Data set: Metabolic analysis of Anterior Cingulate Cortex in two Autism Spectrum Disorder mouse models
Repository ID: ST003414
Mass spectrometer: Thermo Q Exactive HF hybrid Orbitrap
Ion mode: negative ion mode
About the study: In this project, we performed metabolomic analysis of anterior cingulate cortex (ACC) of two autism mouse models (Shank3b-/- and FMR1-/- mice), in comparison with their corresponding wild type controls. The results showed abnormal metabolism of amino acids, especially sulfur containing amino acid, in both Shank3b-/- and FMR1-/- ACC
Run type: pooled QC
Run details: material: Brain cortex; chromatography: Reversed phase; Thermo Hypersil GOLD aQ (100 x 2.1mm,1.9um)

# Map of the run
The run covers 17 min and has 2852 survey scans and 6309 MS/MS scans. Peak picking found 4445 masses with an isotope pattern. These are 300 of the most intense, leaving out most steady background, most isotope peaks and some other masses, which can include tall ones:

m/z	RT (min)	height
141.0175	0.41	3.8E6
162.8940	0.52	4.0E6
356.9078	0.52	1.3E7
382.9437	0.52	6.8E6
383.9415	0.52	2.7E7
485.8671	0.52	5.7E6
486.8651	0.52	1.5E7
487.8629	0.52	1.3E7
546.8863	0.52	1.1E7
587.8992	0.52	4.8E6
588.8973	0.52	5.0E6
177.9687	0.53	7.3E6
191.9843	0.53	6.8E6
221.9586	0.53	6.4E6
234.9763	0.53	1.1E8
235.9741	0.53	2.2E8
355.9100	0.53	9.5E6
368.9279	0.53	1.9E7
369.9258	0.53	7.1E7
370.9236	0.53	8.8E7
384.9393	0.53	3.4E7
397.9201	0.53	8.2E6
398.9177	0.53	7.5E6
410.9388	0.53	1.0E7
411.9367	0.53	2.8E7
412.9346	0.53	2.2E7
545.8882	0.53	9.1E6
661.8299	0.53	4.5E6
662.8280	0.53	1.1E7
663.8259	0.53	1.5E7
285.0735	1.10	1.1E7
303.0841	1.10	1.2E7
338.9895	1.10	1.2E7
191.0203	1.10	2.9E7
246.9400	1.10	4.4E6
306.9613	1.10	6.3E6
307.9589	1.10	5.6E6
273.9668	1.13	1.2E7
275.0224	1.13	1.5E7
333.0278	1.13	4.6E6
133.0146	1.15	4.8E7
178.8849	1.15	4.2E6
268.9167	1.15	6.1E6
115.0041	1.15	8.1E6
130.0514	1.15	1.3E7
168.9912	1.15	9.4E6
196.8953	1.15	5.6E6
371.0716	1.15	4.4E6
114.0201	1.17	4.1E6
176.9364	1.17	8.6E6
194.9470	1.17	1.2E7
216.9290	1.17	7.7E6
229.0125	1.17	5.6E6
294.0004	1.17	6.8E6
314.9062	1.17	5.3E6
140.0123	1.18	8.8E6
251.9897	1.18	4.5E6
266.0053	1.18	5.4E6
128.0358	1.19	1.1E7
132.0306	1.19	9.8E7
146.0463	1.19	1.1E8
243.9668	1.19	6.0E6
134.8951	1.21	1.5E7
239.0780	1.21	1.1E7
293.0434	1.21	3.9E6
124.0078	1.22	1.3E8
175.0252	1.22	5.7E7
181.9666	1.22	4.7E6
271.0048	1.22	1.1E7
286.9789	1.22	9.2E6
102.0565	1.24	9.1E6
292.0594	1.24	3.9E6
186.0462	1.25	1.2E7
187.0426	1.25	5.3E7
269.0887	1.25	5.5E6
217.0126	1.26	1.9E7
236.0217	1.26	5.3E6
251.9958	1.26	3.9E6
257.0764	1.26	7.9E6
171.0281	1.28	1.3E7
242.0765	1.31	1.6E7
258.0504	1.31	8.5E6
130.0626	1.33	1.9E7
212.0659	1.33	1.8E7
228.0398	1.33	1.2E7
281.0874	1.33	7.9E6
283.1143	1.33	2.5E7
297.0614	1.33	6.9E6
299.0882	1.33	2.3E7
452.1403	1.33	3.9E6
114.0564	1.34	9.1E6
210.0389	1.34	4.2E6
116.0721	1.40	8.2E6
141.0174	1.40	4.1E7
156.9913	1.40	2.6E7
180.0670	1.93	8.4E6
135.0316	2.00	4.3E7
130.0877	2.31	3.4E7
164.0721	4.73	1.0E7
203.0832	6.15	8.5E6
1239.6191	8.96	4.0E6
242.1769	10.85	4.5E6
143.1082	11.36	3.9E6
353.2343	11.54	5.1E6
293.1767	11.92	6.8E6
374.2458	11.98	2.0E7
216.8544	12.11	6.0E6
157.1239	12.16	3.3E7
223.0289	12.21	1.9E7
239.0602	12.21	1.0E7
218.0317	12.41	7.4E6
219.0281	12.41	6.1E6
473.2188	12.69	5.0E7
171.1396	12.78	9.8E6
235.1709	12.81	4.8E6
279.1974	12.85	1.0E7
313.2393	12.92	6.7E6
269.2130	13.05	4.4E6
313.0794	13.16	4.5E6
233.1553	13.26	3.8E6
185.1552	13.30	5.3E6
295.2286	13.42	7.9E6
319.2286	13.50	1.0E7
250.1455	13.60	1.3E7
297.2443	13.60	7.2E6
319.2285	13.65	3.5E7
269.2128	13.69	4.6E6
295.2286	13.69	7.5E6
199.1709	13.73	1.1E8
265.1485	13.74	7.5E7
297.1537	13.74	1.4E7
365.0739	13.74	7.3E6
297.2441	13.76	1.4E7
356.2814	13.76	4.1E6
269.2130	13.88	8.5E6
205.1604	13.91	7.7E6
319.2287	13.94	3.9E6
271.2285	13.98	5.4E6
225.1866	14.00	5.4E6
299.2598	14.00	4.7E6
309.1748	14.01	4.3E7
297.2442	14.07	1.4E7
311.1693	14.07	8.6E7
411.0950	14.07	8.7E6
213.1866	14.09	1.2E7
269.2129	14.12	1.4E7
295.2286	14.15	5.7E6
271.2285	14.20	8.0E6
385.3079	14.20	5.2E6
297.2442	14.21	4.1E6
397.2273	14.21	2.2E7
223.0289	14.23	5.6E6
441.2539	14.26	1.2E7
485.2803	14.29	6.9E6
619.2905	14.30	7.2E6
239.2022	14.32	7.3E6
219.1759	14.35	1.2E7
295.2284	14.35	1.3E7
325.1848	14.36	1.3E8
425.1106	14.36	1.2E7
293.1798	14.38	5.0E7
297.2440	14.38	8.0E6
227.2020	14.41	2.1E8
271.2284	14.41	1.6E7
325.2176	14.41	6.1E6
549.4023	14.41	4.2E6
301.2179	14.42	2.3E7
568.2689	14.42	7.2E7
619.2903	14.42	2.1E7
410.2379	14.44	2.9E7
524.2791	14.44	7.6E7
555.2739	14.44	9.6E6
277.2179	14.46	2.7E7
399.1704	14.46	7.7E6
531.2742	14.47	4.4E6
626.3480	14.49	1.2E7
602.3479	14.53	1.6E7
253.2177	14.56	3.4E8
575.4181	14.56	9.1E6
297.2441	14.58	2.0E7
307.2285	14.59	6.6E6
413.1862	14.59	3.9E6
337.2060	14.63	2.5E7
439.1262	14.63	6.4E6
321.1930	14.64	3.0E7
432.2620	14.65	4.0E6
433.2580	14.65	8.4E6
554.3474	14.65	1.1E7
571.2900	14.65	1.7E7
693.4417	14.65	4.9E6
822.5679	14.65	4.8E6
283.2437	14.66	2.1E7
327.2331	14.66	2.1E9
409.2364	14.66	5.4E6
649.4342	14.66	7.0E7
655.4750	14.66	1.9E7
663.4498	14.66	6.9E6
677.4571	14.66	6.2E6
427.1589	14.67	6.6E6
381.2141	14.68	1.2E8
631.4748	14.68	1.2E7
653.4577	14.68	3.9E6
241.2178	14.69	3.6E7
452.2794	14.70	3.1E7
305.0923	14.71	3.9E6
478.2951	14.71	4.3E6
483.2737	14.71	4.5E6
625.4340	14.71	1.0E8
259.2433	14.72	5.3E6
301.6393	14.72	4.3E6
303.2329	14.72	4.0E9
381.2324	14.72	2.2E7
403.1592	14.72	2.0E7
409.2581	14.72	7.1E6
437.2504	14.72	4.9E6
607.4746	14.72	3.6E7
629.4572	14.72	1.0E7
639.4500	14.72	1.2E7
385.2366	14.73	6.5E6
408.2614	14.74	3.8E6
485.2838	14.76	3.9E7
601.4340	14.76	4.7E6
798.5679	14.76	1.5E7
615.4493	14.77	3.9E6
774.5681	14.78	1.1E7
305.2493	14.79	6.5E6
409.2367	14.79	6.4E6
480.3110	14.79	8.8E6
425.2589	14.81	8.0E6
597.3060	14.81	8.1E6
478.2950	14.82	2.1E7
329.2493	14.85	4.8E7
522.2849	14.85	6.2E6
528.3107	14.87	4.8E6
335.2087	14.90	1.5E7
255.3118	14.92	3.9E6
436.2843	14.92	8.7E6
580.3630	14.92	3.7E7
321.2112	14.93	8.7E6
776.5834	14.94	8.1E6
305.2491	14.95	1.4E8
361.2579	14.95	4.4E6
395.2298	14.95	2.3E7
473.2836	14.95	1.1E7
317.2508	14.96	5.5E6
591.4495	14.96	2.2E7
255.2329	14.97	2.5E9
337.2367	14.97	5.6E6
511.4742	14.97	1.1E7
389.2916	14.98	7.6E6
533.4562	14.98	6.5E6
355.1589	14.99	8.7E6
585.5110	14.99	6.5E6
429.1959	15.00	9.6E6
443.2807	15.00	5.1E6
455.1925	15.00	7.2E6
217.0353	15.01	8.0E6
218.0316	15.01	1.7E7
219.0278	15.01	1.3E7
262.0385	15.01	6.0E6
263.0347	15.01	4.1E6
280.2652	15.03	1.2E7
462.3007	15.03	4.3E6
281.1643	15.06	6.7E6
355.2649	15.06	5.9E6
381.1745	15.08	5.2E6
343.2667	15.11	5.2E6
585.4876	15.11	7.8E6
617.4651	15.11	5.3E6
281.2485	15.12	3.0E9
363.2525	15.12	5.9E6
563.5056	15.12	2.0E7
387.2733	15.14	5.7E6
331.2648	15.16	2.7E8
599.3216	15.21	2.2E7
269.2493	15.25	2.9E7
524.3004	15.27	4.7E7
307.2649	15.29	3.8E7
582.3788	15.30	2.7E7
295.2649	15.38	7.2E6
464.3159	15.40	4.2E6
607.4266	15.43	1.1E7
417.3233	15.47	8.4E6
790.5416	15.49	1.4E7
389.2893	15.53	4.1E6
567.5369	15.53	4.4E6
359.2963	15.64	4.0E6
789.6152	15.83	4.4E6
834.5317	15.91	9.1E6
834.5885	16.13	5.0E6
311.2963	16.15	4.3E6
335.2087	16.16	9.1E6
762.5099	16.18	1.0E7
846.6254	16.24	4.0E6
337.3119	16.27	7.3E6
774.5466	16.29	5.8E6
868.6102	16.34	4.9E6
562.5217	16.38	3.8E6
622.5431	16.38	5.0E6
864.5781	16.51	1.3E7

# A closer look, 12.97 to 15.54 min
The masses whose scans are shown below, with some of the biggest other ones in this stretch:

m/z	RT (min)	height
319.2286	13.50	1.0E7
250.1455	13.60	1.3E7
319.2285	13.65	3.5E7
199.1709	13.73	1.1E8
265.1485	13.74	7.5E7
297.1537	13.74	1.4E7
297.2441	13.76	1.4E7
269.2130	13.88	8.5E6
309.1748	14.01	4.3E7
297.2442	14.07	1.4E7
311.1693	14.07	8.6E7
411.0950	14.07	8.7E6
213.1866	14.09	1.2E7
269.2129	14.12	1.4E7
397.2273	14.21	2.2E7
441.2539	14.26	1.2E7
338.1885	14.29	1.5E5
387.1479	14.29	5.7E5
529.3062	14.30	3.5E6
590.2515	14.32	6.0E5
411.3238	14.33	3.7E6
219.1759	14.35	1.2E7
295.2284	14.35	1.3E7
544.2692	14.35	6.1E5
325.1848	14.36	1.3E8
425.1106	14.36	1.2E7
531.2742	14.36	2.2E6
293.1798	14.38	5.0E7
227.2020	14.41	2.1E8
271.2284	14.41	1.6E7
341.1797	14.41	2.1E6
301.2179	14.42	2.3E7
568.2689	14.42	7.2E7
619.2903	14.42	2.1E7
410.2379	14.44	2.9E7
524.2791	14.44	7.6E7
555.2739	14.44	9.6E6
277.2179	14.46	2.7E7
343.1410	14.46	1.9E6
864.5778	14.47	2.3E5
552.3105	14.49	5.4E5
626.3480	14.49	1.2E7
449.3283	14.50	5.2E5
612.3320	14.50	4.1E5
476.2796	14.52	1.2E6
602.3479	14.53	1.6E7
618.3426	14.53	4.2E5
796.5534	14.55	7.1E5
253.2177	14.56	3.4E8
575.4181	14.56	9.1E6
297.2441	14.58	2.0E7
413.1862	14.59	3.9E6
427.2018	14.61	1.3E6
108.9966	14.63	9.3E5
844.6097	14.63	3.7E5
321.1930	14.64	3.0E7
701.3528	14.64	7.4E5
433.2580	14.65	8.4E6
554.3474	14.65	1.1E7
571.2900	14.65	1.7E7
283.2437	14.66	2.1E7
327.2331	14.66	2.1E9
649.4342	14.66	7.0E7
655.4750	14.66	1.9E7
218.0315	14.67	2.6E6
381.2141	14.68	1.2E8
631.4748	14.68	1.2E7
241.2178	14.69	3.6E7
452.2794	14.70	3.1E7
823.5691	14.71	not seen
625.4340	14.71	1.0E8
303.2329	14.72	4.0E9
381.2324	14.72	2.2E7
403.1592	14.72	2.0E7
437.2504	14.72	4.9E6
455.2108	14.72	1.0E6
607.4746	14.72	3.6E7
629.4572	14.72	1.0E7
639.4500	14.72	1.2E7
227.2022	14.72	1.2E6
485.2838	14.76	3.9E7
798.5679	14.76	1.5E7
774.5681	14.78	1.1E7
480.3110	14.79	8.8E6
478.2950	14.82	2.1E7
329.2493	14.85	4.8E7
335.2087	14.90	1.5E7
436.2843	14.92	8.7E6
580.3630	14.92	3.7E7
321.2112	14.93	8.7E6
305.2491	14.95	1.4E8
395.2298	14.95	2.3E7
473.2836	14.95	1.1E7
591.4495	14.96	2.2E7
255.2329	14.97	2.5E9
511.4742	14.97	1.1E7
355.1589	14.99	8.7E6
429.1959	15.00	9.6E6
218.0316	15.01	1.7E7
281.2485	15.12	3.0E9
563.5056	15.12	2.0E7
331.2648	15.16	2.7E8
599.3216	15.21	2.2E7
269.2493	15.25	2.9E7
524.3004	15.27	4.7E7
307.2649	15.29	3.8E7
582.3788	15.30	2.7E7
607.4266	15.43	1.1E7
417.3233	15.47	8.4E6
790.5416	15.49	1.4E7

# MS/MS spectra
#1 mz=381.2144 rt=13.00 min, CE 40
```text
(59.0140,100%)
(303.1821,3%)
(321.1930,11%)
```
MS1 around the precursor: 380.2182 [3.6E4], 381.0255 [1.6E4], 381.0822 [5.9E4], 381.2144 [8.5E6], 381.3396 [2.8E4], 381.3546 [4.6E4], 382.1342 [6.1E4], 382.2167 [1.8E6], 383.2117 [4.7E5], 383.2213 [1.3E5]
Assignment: Neutral losses: C2H4O2 to 321.1930. Ranked ion formulas (unconfirmed): C17H33O9- 0.75. Assuming C17H33O9-: fragment formulas: 321.1930 C15H29O7-, 59.0140 C2H3O2-. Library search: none.

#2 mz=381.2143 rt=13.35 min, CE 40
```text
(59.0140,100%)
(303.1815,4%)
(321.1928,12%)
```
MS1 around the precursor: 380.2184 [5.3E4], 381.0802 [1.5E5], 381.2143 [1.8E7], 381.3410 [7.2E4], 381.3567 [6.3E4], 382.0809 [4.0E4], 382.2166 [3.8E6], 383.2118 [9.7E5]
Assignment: Formula only (level 4): ion C17H33O9-; adduct uncertain.
Peaks: 59.0140 = C2H3O2- | 321.1928 = C15H29O7- (C2H4O2 lost)

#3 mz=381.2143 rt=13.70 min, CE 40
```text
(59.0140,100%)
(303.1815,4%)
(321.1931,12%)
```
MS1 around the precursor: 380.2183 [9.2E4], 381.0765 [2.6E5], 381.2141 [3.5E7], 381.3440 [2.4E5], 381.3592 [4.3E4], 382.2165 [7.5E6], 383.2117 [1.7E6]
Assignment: Formula only (level 4): ion C17H33O9-; adduct uncertain.
Peaks: 59.0140 = C2H3O2- | 321.1931 = C15H29O7- (C2H4O2 lost)

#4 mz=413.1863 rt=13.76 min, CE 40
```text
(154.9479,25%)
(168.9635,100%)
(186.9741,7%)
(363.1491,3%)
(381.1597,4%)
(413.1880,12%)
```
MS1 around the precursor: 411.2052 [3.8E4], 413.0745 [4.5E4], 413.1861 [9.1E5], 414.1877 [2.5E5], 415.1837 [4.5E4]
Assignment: Ranked ion formulas (unconfirmed): C17H33O9S- 0.32. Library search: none.

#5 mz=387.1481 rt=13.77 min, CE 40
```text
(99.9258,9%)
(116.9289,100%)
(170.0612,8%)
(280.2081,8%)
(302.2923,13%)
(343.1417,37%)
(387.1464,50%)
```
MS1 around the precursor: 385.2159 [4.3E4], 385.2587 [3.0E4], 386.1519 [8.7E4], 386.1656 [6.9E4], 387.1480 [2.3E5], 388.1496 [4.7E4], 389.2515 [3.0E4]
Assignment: Likely iron adduct ion: FeC17H31O6-. (p = 0.52)

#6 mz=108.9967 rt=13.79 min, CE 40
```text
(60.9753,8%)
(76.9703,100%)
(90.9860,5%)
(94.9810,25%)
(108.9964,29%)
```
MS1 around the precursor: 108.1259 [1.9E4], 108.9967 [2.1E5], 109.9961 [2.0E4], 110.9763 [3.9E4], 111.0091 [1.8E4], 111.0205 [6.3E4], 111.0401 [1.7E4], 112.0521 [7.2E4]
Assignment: Ion C2H5O3S-, likely [M-H]- of C2H6O3S; structure open. This scan alone may not settle the call. (p = 0.83).
Peaks: 60.9753 = CHOS- (CH4O2 lost) | 76.9703 = CHO2S- (CH4O lost) | 90.9860 = C2H3O2S- (H2O lost) | 94.9810 = CH3O3S- (CH2 lost) | 108.9964 = C2H5O3S- (precursor)
Candidates for C2H6O3S [M-H]-, with the chance of each: 0.22 C=S(=O)(O)OC | 0.04 Methyl methanesulfonate, COS(C)(=O)=O | 0.03 Ethanesulfonic acid, CCS(=O)(=O)O | 0.71 something else

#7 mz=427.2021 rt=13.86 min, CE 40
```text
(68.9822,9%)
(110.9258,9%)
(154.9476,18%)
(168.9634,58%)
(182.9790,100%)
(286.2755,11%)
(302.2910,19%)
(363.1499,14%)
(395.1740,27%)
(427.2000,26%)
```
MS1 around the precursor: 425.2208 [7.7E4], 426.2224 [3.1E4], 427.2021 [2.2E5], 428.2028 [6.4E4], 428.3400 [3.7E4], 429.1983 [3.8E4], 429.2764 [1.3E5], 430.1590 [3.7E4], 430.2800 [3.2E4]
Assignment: Ranked ion formulas (unconfirmed): C18H35O9S- 0.13. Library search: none.

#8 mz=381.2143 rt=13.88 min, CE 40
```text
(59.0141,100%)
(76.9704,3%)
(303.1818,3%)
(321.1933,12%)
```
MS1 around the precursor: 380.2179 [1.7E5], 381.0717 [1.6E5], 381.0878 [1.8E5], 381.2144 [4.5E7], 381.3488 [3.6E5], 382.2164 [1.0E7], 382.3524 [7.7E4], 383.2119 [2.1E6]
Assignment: Precursor ion composition C17H33O9-; no structure assigned.
Peaks: 59.0141 = C2H3O2- | 321.1933 = C15H29O7- (C2H4O2 lost)

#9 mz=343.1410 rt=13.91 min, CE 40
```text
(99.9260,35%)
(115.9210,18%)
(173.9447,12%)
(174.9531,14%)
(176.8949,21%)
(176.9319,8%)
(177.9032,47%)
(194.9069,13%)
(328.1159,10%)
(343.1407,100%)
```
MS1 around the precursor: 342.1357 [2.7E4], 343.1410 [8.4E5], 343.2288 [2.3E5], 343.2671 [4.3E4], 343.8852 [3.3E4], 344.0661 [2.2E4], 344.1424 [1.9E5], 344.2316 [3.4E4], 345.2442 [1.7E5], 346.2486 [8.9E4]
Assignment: Reads as metal adduct ion. (p = 0.76)

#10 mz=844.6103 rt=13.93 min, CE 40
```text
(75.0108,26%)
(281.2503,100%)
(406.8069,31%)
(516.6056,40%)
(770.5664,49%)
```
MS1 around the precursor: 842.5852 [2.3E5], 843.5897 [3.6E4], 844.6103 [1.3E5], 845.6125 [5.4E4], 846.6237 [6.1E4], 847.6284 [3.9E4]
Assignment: Likely the lipid PS 40:1 (C46H88NO10P, [M-H]-). (p = 0.81).
Peaks: 281.2503 = C18H33O2-

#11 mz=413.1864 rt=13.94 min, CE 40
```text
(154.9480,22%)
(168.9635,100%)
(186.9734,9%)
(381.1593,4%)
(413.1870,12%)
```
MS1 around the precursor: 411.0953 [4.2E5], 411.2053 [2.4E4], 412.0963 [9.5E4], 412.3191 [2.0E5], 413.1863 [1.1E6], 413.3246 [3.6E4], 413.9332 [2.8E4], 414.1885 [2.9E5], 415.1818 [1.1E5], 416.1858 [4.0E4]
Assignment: Ranked ion formulas (unconfirmed): C17H33O9S- 0.33. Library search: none.

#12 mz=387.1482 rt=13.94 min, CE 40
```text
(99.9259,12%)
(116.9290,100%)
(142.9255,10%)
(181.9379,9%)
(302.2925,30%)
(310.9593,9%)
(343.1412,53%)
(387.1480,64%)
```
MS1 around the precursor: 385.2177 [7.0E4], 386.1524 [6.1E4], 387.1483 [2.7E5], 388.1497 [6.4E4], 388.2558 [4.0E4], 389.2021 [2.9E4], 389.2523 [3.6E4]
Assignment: Likely iron adduct ion: FeC17H31O6-. (p = 0.52)

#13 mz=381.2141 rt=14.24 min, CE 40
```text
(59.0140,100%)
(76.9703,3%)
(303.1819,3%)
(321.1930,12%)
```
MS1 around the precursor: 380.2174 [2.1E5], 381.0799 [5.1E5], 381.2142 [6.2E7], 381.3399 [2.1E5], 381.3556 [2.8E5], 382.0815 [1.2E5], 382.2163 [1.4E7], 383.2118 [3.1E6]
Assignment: Precursor ion composition C17H33O9-; no structure assigned.
Peaks: 59.0140 = C2H3O2- | 321.1930 = C15H29O7- (C2H4O2 lost)

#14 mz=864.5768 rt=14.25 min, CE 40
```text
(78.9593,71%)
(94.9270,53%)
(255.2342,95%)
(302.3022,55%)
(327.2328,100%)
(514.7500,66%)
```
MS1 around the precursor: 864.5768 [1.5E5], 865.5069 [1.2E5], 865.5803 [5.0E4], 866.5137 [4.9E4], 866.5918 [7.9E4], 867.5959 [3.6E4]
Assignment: The ion is C48H83NO10P-. This scan alone may not settle the call.

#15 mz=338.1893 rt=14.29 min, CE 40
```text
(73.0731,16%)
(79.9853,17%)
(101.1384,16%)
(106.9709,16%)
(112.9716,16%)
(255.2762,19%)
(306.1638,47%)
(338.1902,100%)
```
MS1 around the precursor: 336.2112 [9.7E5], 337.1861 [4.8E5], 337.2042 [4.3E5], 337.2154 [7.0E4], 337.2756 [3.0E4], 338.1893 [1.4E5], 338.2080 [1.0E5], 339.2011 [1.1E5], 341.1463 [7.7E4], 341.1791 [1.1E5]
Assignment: Best ion formula, uncertain: C20H24N3O2-. This scan alone may not settle the call.

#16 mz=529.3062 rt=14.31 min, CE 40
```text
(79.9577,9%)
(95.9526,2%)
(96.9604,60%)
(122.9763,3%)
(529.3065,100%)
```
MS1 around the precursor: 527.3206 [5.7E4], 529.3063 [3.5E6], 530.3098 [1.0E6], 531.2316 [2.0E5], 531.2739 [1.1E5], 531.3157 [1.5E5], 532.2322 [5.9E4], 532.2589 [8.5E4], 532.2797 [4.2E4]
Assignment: Ion C24H49O10S-, likely [M-H]- of C24H50O10S; structure open. (p = 0.97). Class: Organic sulfuric acids and derivatives.
Peaks: 96.9604 = HO4S- | 122.9763 = C2H3O4S- | 529.3065 = C24H49O10S- (precursor)
Candidates for C24H50O10S [M-H]-, with the chance of each: 0.48 CCCCCCCCCCCCOCCOCCOCCOCCOCCOCCOS(=O)(=O)O | 0.52 something else

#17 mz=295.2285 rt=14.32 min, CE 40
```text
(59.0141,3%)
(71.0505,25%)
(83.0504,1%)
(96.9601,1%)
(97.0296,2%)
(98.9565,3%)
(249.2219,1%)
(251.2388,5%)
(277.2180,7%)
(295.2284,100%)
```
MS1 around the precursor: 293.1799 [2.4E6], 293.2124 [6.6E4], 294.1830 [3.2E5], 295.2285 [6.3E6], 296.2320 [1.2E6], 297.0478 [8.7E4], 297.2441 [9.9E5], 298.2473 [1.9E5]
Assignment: The ion is C18H31O3-. (p = 1.00). Class: Fatty Acyls.
Peaks: 59.0141 = C2H3O2- | 71.0505 = C4H7O- | 83.0504 = C5H7O- | 97.0296 = C5H5O2- | 251.2388 = C17H31O- (CO2 lost) | 277.2180 = C18H29O2- (H2O lost) | 295.2284 = C18H31O3- (precursor)

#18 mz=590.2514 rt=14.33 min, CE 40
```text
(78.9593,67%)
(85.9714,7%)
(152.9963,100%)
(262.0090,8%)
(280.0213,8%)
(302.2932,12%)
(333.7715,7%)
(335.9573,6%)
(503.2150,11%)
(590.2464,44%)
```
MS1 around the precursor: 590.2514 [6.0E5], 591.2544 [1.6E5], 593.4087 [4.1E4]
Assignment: A weak lead: LPS 22:6, C28H44NO9P, [M+Na-2H]-. Another ion of the same compound would help confirm this. (p = 0.51).
Peaks: 78.9593 = O3P- | 280.0213 = C6H12NNaO8P- | 590.2464 = C28H42NNaO9P- (precursor)

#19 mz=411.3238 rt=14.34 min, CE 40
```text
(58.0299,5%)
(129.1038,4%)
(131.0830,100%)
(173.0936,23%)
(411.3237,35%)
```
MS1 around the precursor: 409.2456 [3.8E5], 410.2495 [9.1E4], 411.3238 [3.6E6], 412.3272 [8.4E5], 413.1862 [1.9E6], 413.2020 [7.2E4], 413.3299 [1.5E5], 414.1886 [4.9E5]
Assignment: Ion C23H43N2O4-, likely [M-H]- of C23H44N2O4; structure open. (p = 0.99). Class: Carboxylic acids and derivatives.
Peaks: 58.0299 = C2H4NO- | 129.1038 = C6H13N2O- | 131.0830 = C5H11N2O2- | 173.0936 = C7H13N2O3- | 411.3237 = C23H43N2O4- (precursor)

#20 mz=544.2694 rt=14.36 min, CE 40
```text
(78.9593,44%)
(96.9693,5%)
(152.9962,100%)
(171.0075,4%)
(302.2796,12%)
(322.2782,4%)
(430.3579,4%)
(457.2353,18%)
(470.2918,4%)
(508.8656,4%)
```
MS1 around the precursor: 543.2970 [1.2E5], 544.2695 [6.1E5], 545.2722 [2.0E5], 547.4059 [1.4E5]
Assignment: [M-H]- of LPS 20:4, C26H44NO9P. (p = 0.94).
Peaks: 78.9593 = O3P- | 96.9693 = H2O4P- | 152.9962 = C3H6O5P- | 171.0075 = C3H8O6P-

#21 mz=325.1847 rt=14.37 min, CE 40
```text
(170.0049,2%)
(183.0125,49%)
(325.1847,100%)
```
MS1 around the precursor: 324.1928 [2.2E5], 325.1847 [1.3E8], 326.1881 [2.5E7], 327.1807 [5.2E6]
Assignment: The ion is C18H29O3S-. (p = 1.00). Class: Benzene and substituted derivatives.
Peaks: 183.0125 = C8H7O3S- | 325.1847 = C18H29O3S- (precursor)

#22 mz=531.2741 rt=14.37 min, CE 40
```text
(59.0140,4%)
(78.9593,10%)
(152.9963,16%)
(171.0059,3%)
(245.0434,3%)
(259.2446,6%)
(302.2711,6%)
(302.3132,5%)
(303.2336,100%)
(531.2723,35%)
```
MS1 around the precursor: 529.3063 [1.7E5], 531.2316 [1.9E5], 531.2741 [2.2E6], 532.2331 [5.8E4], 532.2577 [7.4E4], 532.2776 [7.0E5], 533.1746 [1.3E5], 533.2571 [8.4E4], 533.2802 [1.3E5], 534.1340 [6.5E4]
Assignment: Fragments are those of a lysophosphatidylglycerol. Mass fits LPG 20:4, C26H45O9P, as [M-H]-.
Peaks: 59.0140 = C2H3O2- | 78.9593 = O3P- | 152.9963 = C3H6O5P- | 259.2446 = C19H31- | 303.2336 = C20H31O2- | 531.2723 = C26H44O9P- (precursor)

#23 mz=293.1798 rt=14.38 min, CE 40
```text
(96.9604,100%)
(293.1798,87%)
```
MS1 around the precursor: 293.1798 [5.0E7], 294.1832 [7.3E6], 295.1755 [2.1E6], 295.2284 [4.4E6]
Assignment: Ion C14H29O4S-, likely [M-H]- of C14H30O4S; structure open. (p = 0.98).
Peaks: 96.9604 = HO4S- | 293.1798 = C14H29O4S- (precursor)

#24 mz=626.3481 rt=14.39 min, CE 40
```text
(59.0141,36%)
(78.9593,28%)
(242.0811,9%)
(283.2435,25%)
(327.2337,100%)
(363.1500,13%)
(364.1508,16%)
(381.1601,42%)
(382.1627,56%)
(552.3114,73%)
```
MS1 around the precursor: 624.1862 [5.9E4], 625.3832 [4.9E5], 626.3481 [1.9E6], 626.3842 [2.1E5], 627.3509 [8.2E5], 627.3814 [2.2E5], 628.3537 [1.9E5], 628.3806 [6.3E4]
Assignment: A weak lead: LPC 22:6, C30H50NO7P, [M+CH3COO]-. (p = 0.62).
Peaks: 59.0141 = C2H3O2- | 78.9593 = O3P- | 242.0811 = C7H17NO6P- | 283.2435 = C21H31- | 327.2337 = C22H31O2- | 552.3114 = C29H47NO7P- (C3H6O2 lost)

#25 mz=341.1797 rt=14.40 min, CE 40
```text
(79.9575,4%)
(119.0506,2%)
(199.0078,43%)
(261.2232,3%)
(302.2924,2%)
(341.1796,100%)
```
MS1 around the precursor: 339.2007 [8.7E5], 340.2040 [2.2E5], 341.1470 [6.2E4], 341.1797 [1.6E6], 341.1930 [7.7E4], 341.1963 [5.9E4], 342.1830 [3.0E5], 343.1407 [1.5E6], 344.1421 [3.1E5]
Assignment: The ion is C18H29O4S-. (p = 1.00).
Peaks: 199.0078 = C8H7O4S- | 261.2232 = C18H29O- (SO3 lost) | 341.1796 = C18H29O4S- (precursor)

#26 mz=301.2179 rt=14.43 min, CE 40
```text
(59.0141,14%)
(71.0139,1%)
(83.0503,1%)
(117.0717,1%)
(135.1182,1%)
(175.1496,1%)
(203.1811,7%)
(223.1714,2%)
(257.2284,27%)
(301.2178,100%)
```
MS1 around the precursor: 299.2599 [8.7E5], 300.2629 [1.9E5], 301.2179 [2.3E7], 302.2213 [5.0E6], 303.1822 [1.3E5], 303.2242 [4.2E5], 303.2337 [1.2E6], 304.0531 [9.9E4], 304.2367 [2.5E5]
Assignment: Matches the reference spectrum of FA 20:5: C20H30O2, ion [M-H]-. Class: fatty acid.
Peaks: 59.0141 = C2H3O2- | 83.0503 = C5H7O- | 135.1182 = C10H15- | 203.1811 = C15H23- (C5H6O2 lost) | 257.2284 = C19H29- (CO2 lost) | 301.2178 = C20H29O2- (precursor)

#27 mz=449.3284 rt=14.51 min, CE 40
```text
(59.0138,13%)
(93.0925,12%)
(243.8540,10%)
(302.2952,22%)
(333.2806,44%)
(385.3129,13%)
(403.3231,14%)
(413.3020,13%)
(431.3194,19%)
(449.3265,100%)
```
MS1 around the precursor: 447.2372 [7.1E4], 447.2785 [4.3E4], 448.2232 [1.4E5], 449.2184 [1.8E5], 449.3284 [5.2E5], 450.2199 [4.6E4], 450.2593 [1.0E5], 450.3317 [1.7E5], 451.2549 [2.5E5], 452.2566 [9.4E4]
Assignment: The ion is C27H45O5-. (p = 0.96).
Peaks: 59.0138 = C2H3O2- | 333.2806 = C22H37O2- | 385.3129 = C26H41O2- (CH2O2 + H2O lost) | 403.3231 = C26H43O3- (CH2O2 lost) | 449.3265 = C27H45O5- (precursor)

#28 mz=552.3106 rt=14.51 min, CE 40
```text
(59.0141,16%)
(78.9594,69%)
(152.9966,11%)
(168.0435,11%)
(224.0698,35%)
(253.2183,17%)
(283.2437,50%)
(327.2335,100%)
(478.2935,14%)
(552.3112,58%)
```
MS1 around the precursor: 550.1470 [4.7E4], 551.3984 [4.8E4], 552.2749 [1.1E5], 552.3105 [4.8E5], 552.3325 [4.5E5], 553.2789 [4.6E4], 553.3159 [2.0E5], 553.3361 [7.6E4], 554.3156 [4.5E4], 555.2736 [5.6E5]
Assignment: Appears at about the same time as scan 24, whose fragments include this mass, so it may be a piece broken off in the ion source. Going by this scan only: The ion is C29H47NO7P-. (p = 0.97).
Peaks: 59.0141 = C2H3O2- | 78.9594 = O3P- | 152.9966 = C3H6O5P- | 168.0435 = C4H11NO4P- | 224.0698 = C7H15NO5P- | 253.2183 = C16H29O2- | 283.2437 = C21H31- | 327.2335 = C22H31O2- | 552.3112 = C29H47NO7P- (precursor)

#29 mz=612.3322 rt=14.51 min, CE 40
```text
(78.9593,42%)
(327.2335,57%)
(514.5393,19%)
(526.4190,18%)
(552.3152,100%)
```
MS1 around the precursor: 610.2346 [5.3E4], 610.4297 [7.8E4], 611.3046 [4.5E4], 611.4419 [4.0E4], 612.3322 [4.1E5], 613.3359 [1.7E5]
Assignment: Comes out with scan 24, and the two masses fit one molecule, C30H50NO7P, as [M+CH3COO]- there and [M+HCOO]- here. The ion is then C31H51NO9P-.

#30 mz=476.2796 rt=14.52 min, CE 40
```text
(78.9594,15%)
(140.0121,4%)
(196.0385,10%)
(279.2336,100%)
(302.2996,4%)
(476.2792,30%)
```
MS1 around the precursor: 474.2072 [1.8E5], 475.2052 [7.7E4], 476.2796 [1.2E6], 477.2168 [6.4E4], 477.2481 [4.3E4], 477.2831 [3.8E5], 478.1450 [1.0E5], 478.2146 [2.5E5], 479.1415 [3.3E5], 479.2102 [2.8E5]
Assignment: Fragments are those of a lysophosphatidylethanolamine. Mass fits LPE 18:2, C23H44NO7P, as [M-H]-.
Peaks: 78.9594 = O3P- | 140.0121 = C2H7NO4P- | 196.0385 = C5H11NO5P- | 279.2336 = C18H31O2- | 476.2792 = C23H43NO7P- (precursor)

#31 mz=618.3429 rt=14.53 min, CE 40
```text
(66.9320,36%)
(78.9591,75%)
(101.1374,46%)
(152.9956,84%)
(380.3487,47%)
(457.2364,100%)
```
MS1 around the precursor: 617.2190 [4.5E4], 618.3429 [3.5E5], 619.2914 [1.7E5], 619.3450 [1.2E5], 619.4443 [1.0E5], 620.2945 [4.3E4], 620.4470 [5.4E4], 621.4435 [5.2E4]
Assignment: Best ion formula, uncertain: C30H53NO10P-. (p = 0.85).
Peaks: 78.9591 = O3P- | 152.9956 = C3H6O5P- | 457.2364 = C23H38O7P-
Candidates, with the chance of each: 0.09 CCCCCC=CCC=CCCCCCCCCCCCC(=O)NC(COP(=O)(O)OCC(O)COC(C)=O)C(=O)O as [M-H]- | 0.05 CCCCCC=CCC=CCCCCCCCCCCCC(=O)OCC(O)COP(=O)(O)OCC(NC(C)=O)C(=O)O as [M-H]- | 0.03 CCC=CCC=CCC=CCCCCCCCC(=O)NCCOP(=O)(O)OCC(O)COC(=O)CCCCC as [M+HCOO]- | 0.03 CCCCCCC=CCC=CCCCCCCCCCC(=O)NC(COP(=O)(O)OCC(O)COC(=O)CC)C(=O)O as [M-H]- | 0.80 something else

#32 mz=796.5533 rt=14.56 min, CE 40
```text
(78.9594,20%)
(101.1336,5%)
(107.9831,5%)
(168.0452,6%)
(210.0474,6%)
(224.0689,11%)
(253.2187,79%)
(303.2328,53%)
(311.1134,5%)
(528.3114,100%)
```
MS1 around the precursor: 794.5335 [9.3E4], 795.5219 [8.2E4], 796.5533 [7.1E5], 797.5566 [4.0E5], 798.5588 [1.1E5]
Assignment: Best ion formula, uncertain: C44H79NO9P-.
Peaks: 78.9594 = O3P- | 101.1336 = C7H17- | 168.0452 = C11H6NO- | 224.0689 = C11H12O5-• | 253.2187 = C16H29O2- | 528.3114 = C27H47NO7P-

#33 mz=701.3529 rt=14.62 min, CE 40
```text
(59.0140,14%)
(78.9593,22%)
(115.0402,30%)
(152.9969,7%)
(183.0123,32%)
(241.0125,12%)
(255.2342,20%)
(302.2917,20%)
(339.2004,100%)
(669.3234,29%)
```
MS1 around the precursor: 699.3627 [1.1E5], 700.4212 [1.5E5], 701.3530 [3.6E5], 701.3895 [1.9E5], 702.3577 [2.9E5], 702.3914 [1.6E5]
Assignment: No formula scored well. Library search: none.

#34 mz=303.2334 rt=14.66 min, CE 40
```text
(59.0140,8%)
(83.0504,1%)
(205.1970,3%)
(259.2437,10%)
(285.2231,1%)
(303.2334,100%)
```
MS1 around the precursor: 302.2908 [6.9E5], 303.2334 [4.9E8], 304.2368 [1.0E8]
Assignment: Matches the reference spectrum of FA 20:4: C20H32O2, ion [M-H]-.
Peaks: 59.0140 = C2H3O2- | 83.0504 = C5H7O- | 205.1970 = C15H25- (C5H6O2 lost) | 259.2437 = C19H31- (CO2 lost) | 285.2231 = C20H29O- (H2O lost) | 303.2334 = C20H31O2- (precursor)

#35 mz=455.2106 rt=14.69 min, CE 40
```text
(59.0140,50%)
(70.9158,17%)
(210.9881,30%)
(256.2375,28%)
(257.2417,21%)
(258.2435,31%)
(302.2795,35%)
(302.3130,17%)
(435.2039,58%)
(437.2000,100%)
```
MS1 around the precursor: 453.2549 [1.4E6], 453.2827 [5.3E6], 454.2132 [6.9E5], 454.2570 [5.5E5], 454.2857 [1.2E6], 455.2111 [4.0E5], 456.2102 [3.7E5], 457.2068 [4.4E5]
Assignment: Neutral losses: H2O to 437.2000, HF to 435.2039. No formula scored well. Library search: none.

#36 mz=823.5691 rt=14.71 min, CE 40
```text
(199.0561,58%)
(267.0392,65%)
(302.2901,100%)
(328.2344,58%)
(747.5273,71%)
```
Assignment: Best ion formula, uncertain: C46H81NO9P-. The selected precursor is its M+1 isotope peak.

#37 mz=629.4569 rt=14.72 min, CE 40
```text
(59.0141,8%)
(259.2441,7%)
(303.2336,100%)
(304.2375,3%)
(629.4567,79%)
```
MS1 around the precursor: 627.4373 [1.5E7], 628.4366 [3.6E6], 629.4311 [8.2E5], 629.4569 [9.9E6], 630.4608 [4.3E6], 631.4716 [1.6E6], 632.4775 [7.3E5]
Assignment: Elutes with scan 34, and the two masses fit one molecule, C20H32O2, as [M-H]- there and [2M+Na-2H]- here. That would make the ion C40H62NaO4-.
Peaks: 59.0141 = C2H3O2- | 259.2441 = C19H31- | 303.2336 = C20H31O2- | 629.4567 = C40H62NaO4- (precursor)

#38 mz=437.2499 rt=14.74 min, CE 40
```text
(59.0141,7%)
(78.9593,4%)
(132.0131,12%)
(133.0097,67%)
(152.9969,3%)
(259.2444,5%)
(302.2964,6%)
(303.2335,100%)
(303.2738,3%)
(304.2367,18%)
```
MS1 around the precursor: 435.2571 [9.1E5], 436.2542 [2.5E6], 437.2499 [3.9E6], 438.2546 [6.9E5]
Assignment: Best ion formula, uncertain: C21H40O7P-. The selected precursor is its M+2 isotope peak. (p = 0.64)

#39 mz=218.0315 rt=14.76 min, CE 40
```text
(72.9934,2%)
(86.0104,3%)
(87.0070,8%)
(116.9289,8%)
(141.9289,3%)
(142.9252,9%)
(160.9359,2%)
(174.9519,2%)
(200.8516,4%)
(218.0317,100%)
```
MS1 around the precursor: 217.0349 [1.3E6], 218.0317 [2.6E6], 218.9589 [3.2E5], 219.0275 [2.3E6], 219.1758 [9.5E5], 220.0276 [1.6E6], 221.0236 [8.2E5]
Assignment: Reads as inorganic or metal-containing ion. (p = 0.80)

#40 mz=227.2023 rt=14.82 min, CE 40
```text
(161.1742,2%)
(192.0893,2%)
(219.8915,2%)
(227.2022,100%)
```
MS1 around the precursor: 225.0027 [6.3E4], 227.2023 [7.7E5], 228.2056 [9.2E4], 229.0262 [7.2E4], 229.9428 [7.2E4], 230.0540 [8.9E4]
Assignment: The ion is C14H27O2-.

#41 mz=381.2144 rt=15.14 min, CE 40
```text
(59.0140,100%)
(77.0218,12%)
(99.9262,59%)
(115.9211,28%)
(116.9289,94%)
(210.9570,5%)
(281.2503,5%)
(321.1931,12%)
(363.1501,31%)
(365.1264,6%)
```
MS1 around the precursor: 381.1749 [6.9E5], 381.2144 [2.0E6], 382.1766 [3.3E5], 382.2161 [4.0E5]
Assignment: Best ion formula, uncertain: C17H33O9-. This scan alone may not settle the call.

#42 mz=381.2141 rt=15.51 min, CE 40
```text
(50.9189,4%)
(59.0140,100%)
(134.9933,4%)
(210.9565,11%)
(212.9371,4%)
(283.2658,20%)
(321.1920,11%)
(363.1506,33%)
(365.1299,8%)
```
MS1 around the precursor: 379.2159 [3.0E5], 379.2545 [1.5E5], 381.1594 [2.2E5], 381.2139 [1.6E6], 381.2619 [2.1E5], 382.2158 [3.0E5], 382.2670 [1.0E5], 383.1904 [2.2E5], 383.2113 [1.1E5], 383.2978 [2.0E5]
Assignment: Neutral losses: C2H4O2 to 321.1920. No formula scored well. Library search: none.

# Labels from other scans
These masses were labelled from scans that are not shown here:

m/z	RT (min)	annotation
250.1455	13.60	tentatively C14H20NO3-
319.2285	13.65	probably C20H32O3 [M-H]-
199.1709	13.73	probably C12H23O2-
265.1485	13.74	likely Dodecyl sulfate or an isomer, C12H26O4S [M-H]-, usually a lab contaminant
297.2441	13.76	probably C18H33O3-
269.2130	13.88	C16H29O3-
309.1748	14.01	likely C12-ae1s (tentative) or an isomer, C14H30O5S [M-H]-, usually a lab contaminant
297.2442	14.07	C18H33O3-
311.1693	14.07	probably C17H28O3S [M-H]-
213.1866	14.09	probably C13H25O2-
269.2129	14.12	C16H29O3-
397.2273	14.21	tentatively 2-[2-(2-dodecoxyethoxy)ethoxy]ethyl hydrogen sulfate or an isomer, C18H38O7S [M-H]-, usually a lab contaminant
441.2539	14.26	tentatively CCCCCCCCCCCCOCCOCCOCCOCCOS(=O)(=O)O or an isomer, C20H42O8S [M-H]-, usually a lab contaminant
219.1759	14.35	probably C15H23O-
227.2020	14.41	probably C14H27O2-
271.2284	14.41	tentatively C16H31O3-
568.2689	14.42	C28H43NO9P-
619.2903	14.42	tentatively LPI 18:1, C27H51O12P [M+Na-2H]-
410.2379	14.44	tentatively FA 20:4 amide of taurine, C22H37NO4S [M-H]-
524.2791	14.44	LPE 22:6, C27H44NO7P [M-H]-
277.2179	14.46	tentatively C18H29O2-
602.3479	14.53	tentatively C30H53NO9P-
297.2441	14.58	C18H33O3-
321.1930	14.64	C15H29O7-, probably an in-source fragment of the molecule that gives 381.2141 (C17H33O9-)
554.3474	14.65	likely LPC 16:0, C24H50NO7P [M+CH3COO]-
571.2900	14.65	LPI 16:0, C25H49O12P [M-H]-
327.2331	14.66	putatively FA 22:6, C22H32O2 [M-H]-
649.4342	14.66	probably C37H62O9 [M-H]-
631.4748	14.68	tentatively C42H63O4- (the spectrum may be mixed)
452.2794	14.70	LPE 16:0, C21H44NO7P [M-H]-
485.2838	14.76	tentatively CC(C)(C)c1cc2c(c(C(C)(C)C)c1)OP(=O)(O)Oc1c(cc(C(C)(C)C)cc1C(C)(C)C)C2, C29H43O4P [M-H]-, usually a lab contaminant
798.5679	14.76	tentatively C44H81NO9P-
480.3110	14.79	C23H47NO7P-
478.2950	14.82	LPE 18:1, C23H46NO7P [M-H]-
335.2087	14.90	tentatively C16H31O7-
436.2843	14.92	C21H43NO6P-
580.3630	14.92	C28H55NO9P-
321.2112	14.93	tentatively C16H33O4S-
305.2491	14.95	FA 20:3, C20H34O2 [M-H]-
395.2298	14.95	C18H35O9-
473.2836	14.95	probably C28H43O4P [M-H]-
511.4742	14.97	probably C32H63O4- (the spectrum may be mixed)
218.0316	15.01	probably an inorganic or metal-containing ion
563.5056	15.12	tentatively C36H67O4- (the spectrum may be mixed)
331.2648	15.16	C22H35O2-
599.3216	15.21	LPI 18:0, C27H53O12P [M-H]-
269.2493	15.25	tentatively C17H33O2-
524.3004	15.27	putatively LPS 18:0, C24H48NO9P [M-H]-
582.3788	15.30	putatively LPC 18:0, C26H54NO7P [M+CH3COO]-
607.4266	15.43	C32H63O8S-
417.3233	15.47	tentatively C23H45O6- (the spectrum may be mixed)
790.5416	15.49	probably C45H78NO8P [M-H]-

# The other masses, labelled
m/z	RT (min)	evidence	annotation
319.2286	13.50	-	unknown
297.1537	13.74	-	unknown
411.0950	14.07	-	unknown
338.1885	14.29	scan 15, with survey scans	probably an isotope peak of 337.1861, and not the ion that its scan alone suggests
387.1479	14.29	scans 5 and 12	probably an iron adduct ion
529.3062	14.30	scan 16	probably C24H50O10S [M-H]-
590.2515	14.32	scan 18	tentatively LPS 22:6, C28H44NO9P [M+Na-2H]-
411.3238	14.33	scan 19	probably C23H44N2O4 [M-H]-
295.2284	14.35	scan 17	C18H31O3-
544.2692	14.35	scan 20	LPS 20:4, C26H44NO9P [M-H]-
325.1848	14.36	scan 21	C18H29O3S-
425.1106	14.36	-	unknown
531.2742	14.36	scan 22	LPG 20:4, C26H45O9P [M-H]-
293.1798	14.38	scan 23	probably C14H30O4S [M-H]-
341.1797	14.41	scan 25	C18H29O4S-
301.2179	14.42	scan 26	putatively FA 20:5, C20H30O2 [M-H]-
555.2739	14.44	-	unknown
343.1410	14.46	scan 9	probably a metal adduct ion
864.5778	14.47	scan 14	probably C48H83NO10P-
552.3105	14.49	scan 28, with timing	C29H47NO7P-, probably an in-source fragment of the molecule that gives 626.3480 (tentatively LPC 22:6)
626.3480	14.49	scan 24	tentatively LPC 22:6, C30H50NO7P [M+CH3COO]-
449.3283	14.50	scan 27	C27H45O5-
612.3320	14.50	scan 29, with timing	probably [M+HCOO]- of the molecule that gives 626.3480 (tentatively LPC 22:6)
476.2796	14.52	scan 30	LPE 18:2, C23H44NO7P [M-H]-
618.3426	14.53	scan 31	tentatively C30H53NO10P-
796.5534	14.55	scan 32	tentatively C44H79NO9P-
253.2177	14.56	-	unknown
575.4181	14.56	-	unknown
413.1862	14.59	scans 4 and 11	unknown
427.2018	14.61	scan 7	unknown
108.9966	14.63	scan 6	probably C2H6O3S [M-H]-
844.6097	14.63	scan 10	likely PS 40:1, C46H88NO10P [M-H]-
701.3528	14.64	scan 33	unknown
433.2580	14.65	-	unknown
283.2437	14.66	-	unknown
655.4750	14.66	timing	probably [2M-H]- of the molecule that gives 327.2331 (putatively FA 22:6)
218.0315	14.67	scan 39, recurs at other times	probably an inorganic or metal-containing ion (perhaps background, or a peak's tail)
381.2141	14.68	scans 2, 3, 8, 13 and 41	C17H33O9-
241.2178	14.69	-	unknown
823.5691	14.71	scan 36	perhaps an isotope peak of C46H81NO9P- (not in the survey scan, so doubtful)
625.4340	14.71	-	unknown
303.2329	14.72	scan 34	putatively FA 20:4, C20H32O2 [M-H]-
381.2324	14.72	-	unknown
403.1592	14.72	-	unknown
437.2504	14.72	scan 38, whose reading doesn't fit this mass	unknown
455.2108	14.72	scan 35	unknown
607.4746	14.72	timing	probably [2M-H]- of the molecule that gives 303.2329 (putatively FA 20:4)
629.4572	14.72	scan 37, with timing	probably [2M+Na-2H]- of the molecule that gives 303.2329 (putatively FA 20:4)
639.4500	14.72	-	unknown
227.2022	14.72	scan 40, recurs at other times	probably C14H27O2- (perhaps background, or a peak's tail)
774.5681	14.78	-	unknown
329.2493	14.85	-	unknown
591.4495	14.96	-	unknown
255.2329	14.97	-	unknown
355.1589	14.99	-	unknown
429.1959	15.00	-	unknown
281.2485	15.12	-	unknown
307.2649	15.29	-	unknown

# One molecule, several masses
- At 14.49 min, 3 masses probably come from one molecule, tentatively LPC 22:6 (C30H50NO7P): 626.3480 [M+CH3COO]-, 612.3320 [M+HCOO]- and 552.3105 fragment.
- At 14.66 min, 2 masses probably come from one molecule, putatively FA 22:6 (C22H32O2): 327.2331 [M-H]- and 655.4750 [2M-H]-.
- At 14.72 min, 3 masses probably come from one molecule, putatively FA 20:4 (C20H32O2): 303.2329 [M-H]-, 607.4746 [2M-H]- and 629.4572 [2M+Na-2H]-.